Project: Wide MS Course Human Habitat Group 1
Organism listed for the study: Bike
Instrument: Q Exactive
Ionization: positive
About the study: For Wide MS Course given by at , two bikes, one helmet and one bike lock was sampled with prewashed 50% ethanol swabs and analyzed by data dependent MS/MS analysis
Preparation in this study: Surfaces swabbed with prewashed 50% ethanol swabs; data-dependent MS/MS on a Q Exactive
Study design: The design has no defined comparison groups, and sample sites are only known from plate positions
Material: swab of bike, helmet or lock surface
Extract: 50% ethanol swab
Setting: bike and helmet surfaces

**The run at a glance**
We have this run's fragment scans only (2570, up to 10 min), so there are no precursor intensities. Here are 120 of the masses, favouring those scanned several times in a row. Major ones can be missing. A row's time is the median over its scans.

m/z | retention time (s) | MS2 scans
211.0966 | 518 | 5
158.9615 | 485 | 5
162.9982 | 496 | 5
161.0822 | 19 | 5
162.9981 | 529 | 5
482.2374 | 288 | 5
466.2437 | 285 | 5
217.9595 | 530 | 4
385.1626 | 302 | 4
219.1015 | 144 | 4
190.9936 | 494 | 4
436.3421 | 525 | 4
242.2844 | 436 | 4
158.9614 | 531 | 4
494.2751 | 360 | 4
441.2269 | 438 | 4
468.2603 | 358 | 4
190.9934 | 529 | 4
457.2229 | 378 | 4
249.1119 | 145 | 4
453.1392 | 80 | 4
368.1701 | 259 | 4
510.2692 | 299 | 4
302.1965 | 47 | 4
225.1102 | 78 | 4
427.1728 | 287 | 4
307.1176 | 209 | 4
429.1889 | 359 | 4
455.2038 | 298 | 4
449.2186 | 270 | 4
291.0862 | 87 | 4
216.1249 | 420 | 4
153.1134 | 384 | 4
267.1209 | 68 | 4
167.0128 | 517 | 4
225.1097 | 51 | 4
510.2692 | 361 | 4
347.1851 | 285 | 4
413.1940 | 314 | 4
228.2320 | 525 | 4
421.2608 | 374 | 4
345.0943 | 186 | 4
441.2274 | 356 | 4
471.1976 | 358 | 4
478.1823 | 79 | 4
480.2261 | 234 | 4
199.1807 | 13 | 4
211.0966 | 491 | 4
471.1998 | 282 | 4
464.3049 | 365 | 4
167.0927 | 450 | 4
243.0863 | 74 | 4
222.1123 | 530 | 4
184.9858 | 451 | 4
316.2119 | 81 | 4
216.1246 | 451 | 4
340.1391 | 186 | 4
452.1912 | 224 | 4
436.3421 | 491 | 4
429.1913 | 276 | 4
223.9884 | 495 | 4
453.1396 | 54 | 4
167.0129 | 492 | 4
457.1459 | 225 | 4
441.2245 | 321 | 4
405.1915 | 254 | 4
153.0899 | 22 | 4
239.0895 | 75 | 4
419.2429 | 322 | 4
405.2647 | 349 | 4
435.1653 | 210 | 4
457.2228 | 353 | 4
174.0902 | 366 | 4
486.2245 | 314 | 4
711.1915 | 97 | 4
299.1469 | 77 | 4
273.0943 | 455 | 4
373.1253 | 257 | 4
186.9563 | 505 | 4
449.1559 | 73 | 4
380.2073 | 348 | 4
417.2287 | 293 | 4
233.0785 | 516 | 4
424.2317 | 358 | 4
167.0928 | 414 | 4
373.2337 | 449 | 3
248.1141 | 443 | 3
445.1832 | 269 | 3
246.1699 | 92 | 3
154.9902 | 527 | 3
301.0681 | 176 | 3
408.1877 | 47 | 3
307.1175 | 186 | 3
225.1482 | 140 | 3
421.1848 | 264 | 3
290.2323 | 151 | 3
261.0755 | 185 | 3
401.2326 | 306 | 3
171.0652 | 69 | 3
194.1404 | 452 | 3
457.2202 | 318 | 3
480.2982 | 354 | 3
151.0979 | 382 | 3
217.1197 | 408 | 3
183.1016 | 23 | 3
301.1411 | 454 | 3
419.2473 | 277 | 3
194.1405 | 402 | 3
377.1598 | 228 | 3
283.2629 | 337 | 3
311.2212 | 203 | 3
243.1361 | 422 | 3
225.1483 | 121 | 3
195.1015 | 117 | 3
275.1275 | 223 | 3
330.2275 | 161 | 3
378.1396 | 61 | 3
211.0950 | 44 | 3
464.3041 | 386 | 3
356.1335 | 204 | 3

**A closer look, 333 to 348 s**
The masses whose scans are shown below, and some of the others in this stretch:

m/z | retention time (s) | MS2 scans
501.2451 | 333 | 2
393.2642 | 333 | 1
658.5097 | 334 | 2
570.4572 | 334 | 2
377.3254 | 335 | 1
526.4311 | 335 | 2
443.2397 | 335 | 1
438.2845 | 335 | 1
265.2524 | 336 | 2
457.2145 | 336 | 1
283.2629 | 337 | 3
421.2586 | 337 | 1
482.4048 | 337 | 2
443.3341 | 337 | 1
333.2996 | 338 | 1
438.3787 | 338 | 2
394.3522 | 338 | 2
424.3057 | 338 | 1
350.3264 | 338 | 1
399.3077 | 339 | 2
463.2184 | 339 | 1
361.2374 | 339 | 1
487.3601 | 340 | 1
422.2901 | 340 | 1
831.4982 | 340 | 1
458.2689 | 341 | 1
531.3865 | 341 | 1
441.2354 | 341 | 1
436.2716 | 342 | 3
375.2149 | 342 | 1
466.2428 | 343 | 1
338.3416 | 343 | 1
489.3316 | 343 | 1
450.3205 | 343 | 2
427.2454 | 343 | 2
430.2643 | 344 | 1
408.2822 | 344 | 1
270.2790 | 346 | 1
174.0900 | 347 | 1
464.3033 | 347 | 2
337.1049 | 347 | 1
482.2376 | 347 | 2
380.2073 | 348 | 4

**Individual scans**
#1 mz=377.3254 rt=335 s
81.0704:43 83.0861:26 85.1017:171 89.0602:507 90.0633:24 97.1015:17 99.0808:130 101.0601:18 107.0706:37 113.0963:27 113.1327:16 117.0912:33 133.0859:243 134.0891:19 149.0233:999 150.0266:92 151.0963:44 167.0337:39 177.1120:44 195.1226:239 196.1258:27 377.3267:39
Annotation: Best ion formula, uncertain: C21H45O5+. Another ion of the same compound would help confirm this.
Peak assignments: 377.3267 C21H45O5+ (precursor) | 195.1226 C8H19O5+ loss of C13H26 | 151.0963 C6H15O4+ | 99.0808 C6H11O+ | 85.1017 C6H13+ | 81.0704 C6H9+

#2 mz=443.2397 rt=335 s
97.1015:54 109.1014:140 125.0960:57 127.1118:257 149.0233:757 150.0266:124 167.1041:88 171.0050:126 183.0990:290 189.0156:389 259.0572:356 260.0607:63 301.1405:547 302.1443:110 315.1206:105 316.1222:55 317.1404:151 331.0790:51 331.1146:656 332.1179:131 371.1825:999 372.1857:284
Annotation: By mass alone: 127.1118 C8H15O+, 109.1014 C8H13+, 97.1015 C7H13+. No formula scored well. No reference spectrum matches.

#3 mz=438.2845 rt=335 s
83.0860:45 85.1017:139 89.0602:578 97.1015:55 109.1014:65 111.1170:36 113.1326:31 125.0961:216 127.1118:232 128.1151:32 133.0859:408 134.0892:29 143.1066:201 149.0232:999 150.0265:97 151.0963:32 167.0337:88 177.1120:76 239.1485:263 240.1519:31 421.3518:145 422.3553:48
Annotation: The ion is C24H40NO6+.
Peak assignments: 239.1485 C10H23O6+ loss of C14H17N | 167.0337 C8H7O4+ | 143.1066 C8H15O2+ | 127.1118 C8H15O+ | 109.1014 C8H13+ | 97.1015 C7H13+ | 85.1017 C6H13+ | 83.0860 C6H11+

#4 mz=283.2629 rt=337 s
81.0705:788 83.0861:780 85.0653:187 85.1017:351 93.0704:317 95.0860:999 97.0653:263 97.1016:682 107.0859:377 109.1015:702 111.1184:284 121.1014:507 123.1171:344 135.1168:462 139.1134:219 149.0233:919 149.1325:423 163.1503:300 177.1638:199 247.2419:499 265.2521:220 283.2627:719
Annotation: The ion is C18H35O2+.
Peak assignments: 283.2627 C18H35O2+ (precursor) | 265.2521 C18H33O+ loss of H2O | 247.2419 C18H31+ loss of 2 H2O | 149.1325 C11H17+ | 135.1168 C10H15+ | 123.1171 C9H15+ loss of C9H20O2 | 121.1014 C9H13+ | 109.1015 C8H13+ loss of C10H22O2 | 107.0859 C8H11+ | 97.1016 C7H13+ loss of C11H22O2 | 97.0653 C6H9O+ loss of C12H26O | 95.0860 C7H11+ loss of C11H24O2 | 93.0704 C7H9+ | 85.1017 C6H13+ loss of C12H22O2 | 85.0653 C5H9O+ loss of C13H26O | 83.0861 C6H11+ | 81.0705 C6H9+

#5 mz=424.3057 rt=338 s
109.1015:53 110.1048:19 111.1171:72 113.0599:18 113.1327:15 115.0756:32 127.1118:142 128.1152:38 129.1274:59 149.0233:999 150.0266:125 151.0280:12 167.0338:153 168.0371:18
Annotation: Best ion formula, uncertain: C24H42NO5+.
Peak assignments: 167.0338 C8H7O4+ | 129.1274 C8H17O+ | 127.1118 C8H15O+ | 111.1171 C8H15+ | 109.1015 C8H13+

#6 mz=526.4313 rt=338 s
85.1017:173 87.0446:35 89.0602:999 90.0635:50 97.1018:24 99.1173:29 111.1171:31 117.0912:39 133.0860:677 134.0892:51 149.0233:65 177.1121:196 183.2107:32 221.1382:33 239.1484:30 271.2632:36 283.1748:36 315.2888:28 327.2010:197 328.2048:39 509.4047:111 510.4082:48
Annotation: Ion C27H60NO8+, likely [M+NH4]+ of C27H56O8; structure open. Class: Organooxygen compounds.
Structure candidates for C27H56O8 [M+NH4]+, most likely first: CCCCCCCCCCCCCOCCOCCOCCOCCOCCOCCOCCO, p=0.19 | CCCCCCCCCCCC(C)OCCOCCOCCOCCOCCOCCOCCO (in silico), p=0.10 | other, p=0.71
Peak assignments: 509.4047 C27H57O8+ loss of NH3 | 327.2010 C14H31O8+ loss of C13H29N | 85.1017 C6H13+

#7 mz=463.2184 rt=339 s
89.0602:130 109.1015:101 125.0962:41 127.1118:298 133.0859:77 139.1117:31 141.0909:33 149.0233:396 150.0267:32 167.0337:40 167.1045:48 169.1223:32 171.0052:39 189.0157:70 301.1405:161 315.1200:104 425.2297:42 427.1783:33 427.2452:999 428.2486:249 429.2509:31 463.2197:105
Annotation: By mass alone: 133.0859 C6H13O3+, 127.1118 C8H15O+, 109.1015 C8H13+, 89.0602 C4H9O2+. No formula scored well. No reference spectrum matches.

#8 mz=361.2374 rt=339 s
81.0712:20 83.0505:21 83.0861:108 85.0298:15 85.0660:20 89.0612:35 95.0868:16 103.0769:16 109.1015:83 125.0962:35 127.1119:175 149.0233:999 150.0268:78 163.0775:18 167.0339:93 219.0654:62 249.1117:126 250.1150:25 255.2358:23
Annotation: Ion C22H33O4+, likely [M+H]+ of C22H32O4; structure open.
Structure candidates for C22H32O4 [M+H]+, most likely first: 2-[(E)-tetradec-9-enoxy]carbonylbenzoic acid, CCCCC=CCCCCCCCCOC(=O)c1ccccc1C(=O)O, p=0.06 | 2-[(E)-tetradec-10-enoxy]carbonylbenzoic acid, CCCC=CCCCCCCCCCOC(=O)c1ccccc1C(=O)O, p=0.05 | 2-[(E)-tetradec-8-enoxy]carbonylbenzoic acid, CCCCCC=CCCCCCCCOC(=O)c1ccccc1C(=O)O, p=0.04 | 2-[(E)-tetradec-7-enoxy]carbonylbenzoic acid, CCCCCCC=CCCCCCCOC(=O)c1ccccc1C(=O)O, p=0.04 | 2-[(E)-tetradec-12-enoxy]carbonylbenzoic acid, CC=CCCCCCCCCCCCOC(=O)c1ccccc1C(=O)O, p=0.04 | other, p=0.77
Peak assignments: 249.1117 C14H17O4+ loss of C8H16 | 219.0654 C12H11O4+ loss of C10H22 | 167.0339 C8H7O4+ loss of C14H26 | 127.1119 C8H15O+ | 109.1015 C8H13+ | 83.0861 C6H11+

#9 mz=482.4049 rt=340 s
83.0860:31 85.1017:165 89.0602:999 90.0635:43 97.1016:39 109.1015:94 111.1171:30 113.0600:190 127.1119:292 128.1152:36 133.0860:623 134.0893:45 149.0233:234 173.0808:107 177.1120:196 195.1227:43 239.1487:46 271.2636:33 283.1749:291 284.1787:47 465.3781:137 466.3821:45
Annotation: Ion C25H56NO7+, likely [M+NH4]+ of C25H52O7; structure open.
Peak assignments: 465.3781 C25H53O7+ loss of NH3 | 283.1749 C12H27O7+ loss of C13H29N | 239.1487 C10H23O6+ | 195.1227 C8H19O5+ | 173.0808 C8H13O4+ | 127.1119 C8H15O+ | 113.0600 C6H9O2+ | 109.1015 C8H13+ | 85.1017 C6H13+

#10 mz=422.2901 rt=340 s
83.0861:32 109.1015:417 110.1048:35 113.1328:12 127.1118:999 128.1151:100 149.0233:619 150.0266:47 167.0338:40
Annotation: Best ion formula, uncertain: C24H40NO5+.
Peak assignments: 127.1118 C8H15O+ | 109.1015 C8H13+

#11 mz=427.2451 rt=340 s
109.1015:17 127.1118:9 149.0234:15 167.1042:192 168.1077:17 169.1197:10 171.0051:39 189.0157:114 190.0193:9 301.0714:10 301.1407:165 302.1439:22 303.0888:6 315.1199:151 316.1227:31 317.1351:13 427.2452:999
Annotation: Ion C24H36NaO5+, likely [M+Na]+ of C24H36O5; structure open.
Structure candidates for C24H36O5 [M+Na]+, most likely first: CCCCC(CC)COC(=O)c1ccccc1C(=O)OCC(CC)CCC(C)=O (in silico), p=0.08 | 2-O-octanoyl 1-O-octyl benzene-1,2-dicarboxylate, CCCCCCCCOC(=O)c1ccccc1C(=O)OC(=O)CCCCCCC, p=0.05 | other, p=0.87
Peak assignments: 427.2452 C24H36NaO5+ (precursor) | 317.1351 C16H22NaO5+ loss of C8H14 | 315.1199 C16H20NaO5+ loss of C8H16 | 301.1407 C16H22NaO4+ loss of C8H14O | 189.0157 C8H6NaO4+ | 169.1197 C8H18NaO2+ | 167.1042 C8H16NaO2+ | 127.1118 C8H15O+ | 109.1015 C8H13+

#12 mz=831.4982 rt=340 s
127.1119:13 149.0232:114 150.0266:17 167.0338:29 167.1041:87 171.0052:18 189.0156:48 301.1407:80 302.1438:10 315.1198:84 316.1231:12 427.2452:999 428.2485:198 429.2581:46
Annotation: The ion is C48H72NaO10+.
Peak assignments: 429.2581 C33H33+ | 427.2452 C24H36NaO5+ | 315.1198 C16H20NaO5+ | 301.1407 C16H22NaO4+ | 189.0156 C8H6NaO4+ | 167.1041 C8H16NaO2+

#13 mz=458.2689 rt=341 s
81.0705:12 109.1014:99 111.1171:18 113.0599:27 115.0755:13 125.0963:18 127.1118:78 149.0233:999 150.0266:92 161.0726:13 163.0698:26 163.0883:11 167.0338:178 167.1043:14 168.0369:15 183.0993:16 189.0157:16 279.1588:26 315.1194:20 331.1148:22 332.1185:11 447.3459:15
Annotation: Best ion formula, uncertain: C30H36NO3+.
Peak assignments: 127.1118 C8H15O+ | 109.1014 C8H13+

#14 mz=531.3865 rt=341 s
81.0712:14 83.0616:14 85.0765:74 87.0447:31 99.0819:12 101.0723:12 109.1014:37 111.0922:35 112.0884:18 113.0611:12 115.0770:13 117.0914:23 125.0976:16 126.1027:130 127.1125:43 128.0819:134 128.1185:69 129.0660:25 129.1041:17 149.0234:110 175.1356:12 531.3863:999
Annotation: By mass alone: 129.0660 C5H9N2O2+, 128.0819 C5H10N3O+, 127.1125 C8H15O+, 117.0914 C6H13O2+, 111.0922 C6H11N2+, 109.1014 C8H13+, 87.0447 C4H7O2+, 85.0765 C4H9N2+. No formula scored well. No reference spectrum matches.

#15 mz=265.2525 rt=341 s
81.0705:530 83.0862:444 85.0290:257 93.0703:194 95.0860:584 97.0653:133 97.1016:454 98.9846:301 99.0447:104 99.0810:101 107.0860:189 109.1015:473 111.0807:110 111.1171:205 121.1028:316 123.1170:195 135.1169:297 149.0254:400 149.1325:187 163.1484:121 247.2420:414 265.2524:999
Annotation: The ion is C18H33O+.
Peak assignments: 265.2524 C18H33O+ (precursor) | 247.2420 C18H31+ loss of H2O | 163.1484 C12H19+ loss of C6H14O | 149.1325 C11H17+ loss of C7H16O | 135.1169 C10H15+ loss of C8H18O | 123.1170 C9H15+ loss of C9H18O | 111.1171 C8H15+ loss of C10H18O | 111.0807 C7H11O+ loss of C11H22 | 109.1015 C8H13+ loss of C10H20O | 107.0860 C8H11+ loss of C10H22O | 99.0810 C6H11O+ loss of C12H22 | 97.1016 C7H13+ loss of C11H20O | 97.0653 C6H9O+ loss of C12H24 | 95.0860 C7H11+ loss of C11H22O | 93.0703 C7H9+ loss of C11H24O | 83.0862 C6H11+ loss of C12H22O | 81.0705 C6H9+ loss of C12H24O

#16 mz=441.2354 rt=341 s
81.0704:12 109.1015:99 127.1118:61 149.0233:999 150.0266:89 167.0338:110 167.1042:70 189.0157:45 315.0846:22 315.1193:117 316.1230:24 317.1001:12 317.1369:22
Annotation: By mass alone: 127.1118 C8H15O+, 109.1015 C8H13+. Candidate ion formulas, none certain: C23H34N2NaO5+ 0.10. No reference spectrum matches.

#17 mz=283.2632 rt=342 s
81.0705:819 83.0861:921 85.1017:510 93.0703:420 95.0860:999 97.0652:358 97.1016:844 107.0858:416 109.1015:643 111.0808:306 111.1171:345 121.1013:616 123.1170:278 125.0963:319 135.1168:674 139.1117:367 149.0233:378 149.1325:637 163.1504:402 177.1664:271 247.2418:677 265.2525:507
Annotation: [M+H]+ of C18H34O2. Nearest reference: FA 18:1; the fit is partial.
Peak assignments: 265.2525 C18H33O+ loss of H2O | 247.2418 C18H31+ loss of 2 H2O | 149.1325 C11H17+ | 139.1117 C9H15O+ loss of C9H20O | 135.1168 C10H15+ | 123.1170 C9H15+ loss of C9H20O2 | 121.1013 C9H13+ | 111.1171 C8H15+ loss of C10H20O2 | 111.0808 C7H11O+ loss of C11H24O | 109.1015 C8H13+ loss of C10H22O2 | 107.0858 C8H11+ | 97.1016 C7H13+ loss of C11H22O2 | 97.0652 C6H9O+ loss of C12H26O | 95.0860 C7H11+ loss of C11H24O2

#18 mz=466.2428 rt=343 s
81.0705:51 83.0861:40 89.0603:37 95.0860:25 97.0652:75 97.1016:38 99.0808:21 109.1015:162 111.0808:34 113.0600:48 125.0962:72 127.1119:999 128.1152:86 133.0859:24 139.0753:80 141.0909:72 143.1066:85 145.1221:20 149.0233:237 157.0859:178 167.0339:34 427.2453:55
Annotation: Best ion formula, uncertain: C24H36NO8+. This spectrum alone may not be enough to confirm it.
Peak assignments: 157.0859 C8H13O3+ | 143.1066 C8H15O2+ | 141.0909 C8H13O2+ | 139.0753 C8H11O2+ | 127.1119 C8H15O+ | 113.0600 C6H9O2+ | 109.1015 C8H13+ | 97.0652 C6H9O+ | 81.0705 C6H9+

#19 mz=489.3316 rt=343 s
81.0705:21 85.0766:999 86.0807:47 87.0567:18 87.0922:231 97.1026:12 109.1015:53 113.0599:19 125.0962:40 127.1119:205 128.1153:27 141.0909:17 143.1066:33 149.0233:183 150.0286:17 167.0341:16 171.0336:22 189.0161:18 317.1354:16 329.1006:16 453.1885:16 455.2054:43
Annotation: By mass alone: 127.1119 C8H15O+, 109.1015 C8H13+, 87.0922 C4H11N2+, 85.0766 C4H9N2+. Candidate ion formulas, none certain: C28H45N2O5+ 0.41. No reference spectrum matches.

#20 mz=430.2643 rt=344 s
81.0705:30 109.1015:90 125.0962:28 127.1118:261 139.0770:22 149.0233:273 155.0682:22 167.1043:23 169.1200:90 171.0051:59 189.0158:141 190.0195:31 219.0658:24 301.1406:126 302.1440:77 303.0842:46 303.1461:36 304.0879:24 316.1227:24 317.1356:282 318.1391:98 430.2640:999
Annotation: By mass alone: 127.1118 C8H15O+, 109.1015 C8H13+, 81.0705 C6H9+. No formula scored well. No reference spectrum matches.

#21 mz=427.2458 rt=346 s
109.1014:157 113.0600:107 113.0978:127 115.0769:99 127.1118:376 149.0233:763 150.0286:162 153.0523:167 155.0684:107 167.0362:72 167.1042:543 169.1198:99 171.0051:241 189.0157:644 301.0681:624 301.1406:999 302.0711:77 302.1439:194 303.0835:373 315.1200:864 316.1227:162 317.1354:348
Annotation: By mass alone: 127.1118 C8H15O+, 113.0600 C6H9O2+, 109.1014 C8H13+. Candidate ion formulas, none certain: C24H36NaO5+ 0.25. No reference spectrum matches.

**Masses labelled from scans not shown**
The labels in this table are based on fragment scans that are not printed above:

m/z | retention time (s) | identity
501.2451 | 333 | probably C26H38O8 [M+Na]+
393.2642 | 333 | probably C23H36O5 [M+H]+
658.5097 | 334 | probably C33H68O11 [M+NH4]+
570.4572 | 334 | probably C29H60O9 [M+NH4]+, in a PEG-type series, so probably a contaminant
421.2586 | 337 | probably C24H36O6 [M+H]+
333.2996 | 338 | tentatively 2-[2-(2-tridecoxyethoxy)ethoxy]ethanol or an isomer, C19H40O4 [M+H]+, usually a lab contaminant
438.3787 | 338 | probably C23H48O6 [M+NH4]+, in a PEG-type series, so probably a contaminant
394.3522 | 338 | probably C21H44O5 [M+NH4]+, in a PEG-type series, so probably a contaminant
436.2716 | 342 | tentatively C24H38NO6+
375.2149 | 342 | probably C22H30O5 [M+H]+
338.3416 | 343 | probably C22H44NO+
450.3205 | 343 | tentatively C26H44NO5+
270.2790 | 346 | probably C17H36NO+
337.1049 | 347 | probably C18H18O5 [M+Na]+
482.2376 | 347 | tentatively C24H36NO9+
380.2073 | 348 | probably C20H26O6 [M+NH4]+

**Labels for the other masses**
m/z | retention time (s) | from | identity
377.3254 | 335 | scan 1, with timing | probably [M+H]+ of the molecule that gives 394.3522 (C21H44O5), in a PEG-type series, so probably a contaminant
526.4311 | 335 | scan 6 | probably C27H56O8 [M+NH4]+, in a PEG-type series, so probably a contaminant
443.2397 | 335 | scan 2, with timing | probably [M+Na]+ of the molecule that gives 421.2586 (C24H36O6)
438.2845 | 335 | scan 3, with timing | probably [M+NH4]+ of the molecule that gives 421.2586 (C24H36O6)
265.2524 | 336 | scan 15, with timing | probably [M+H-H2O]+ of the molecule that gives 283.2629 (tentatively FA 18:1 or an isomer)
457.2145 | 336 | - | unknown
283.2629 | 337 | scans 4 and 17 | tentatively FA 18:1 or an isomer, C18H34O2 [M+H]+
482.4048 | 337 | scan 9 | probably C25H52O7 [M+NH4]+, in a PEG-type series, so probably a contaminant
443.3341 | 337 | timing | probably [M+Na]+ of the molecule that gives 438.3787 (C23H48O6), in a PEG-type series, so probably a contaminant
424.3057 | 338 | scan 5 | tentatively C24H42NO5+
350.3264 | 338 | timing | probably [M+NH4]+ of the molecule that gives 333.2996 (tentatively 2-[2-(2-tridecoxyethoxy)ethoxy]ethanol or an isomer), usually a lab contaminant
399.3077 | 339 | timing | probably [M+Na]+ of the molecule that gives 394.3522 (C21H44O5), in a PEG-type series, so probably a contaminant
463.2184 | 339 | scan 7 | unknown
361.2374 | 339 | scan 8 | probably C22H32O4 [M+H]+
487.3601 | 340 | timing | probably [M+Na]+ of the molecule that gives 482.4048 (C25H52O7), in a PEG-type series, so probably a contaminant
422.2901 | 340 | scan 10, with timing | probably [M+NH4]+ of the molecule that gives 427.2454 (C24H36O5)
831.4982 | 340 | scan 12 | C48H72NaO10+
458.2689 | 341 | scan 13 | tentatively C30H36NO3+
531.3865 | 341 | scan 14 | unknown
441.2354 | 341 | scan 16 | unknown
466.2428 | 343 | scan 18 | tentatively C24H36NO8+
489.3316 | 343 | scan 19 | unknown
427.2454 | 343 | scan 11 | probably C24H36O5 [M+Na]+
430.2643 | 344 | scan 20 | unknown
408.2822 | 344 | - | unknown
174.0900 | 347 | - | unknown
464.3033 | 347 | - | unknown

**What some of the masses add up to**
- At 337 s, 2 masses probably come from one molecule, tentatively FA 18:1 or an isomer (C18H34O2): 283.2629 [M+H]+ and 265.2524 [M+H-H2O]+.
- At 337 s, 3 masses probably come from one molecule, C24H36O6: 421.2586 [M+H]+, 443.2397 [M+Na]+ and 438.2845 [M+NH4]+.
- At 337 s, 2 masses probably come from one molecule, C25H52O7, in a PEG-type series, so probably a contaminant: 482.4048 [M+NH4]+ and 487.3601 [M+Na]+.
- At 338 s, 2 masses probably come from one molecule, tentatively 2-[2-(2-tridecoxyethoxy)ethoxy]ethanol or an isomer (C19H40O4), usually a lab contaminant: 333.2996 [M+H]+ and 350.3264 [M+NH4]+.
- At 338 s, 2 masses probably come from one molecule, C23H48O6, in a PEG-type series, so probably a contaminant: 438.3787 [M+NH4]+ and 443.3341 [M+Na]+.
- At 338 s, 3 masses probably come from one molecule, C21H44O5, in a PEG-type series, so probably a contaminant: 394.3522 [M+NH4]+, 377.3254 [M+H]+ and 399.3077 [M+Na]+.
- At 343 s, 2 masses probably come from one molecule, C24H36O5: 427.2454 [M+Na]+ and 422.2901 [M+NH4]+.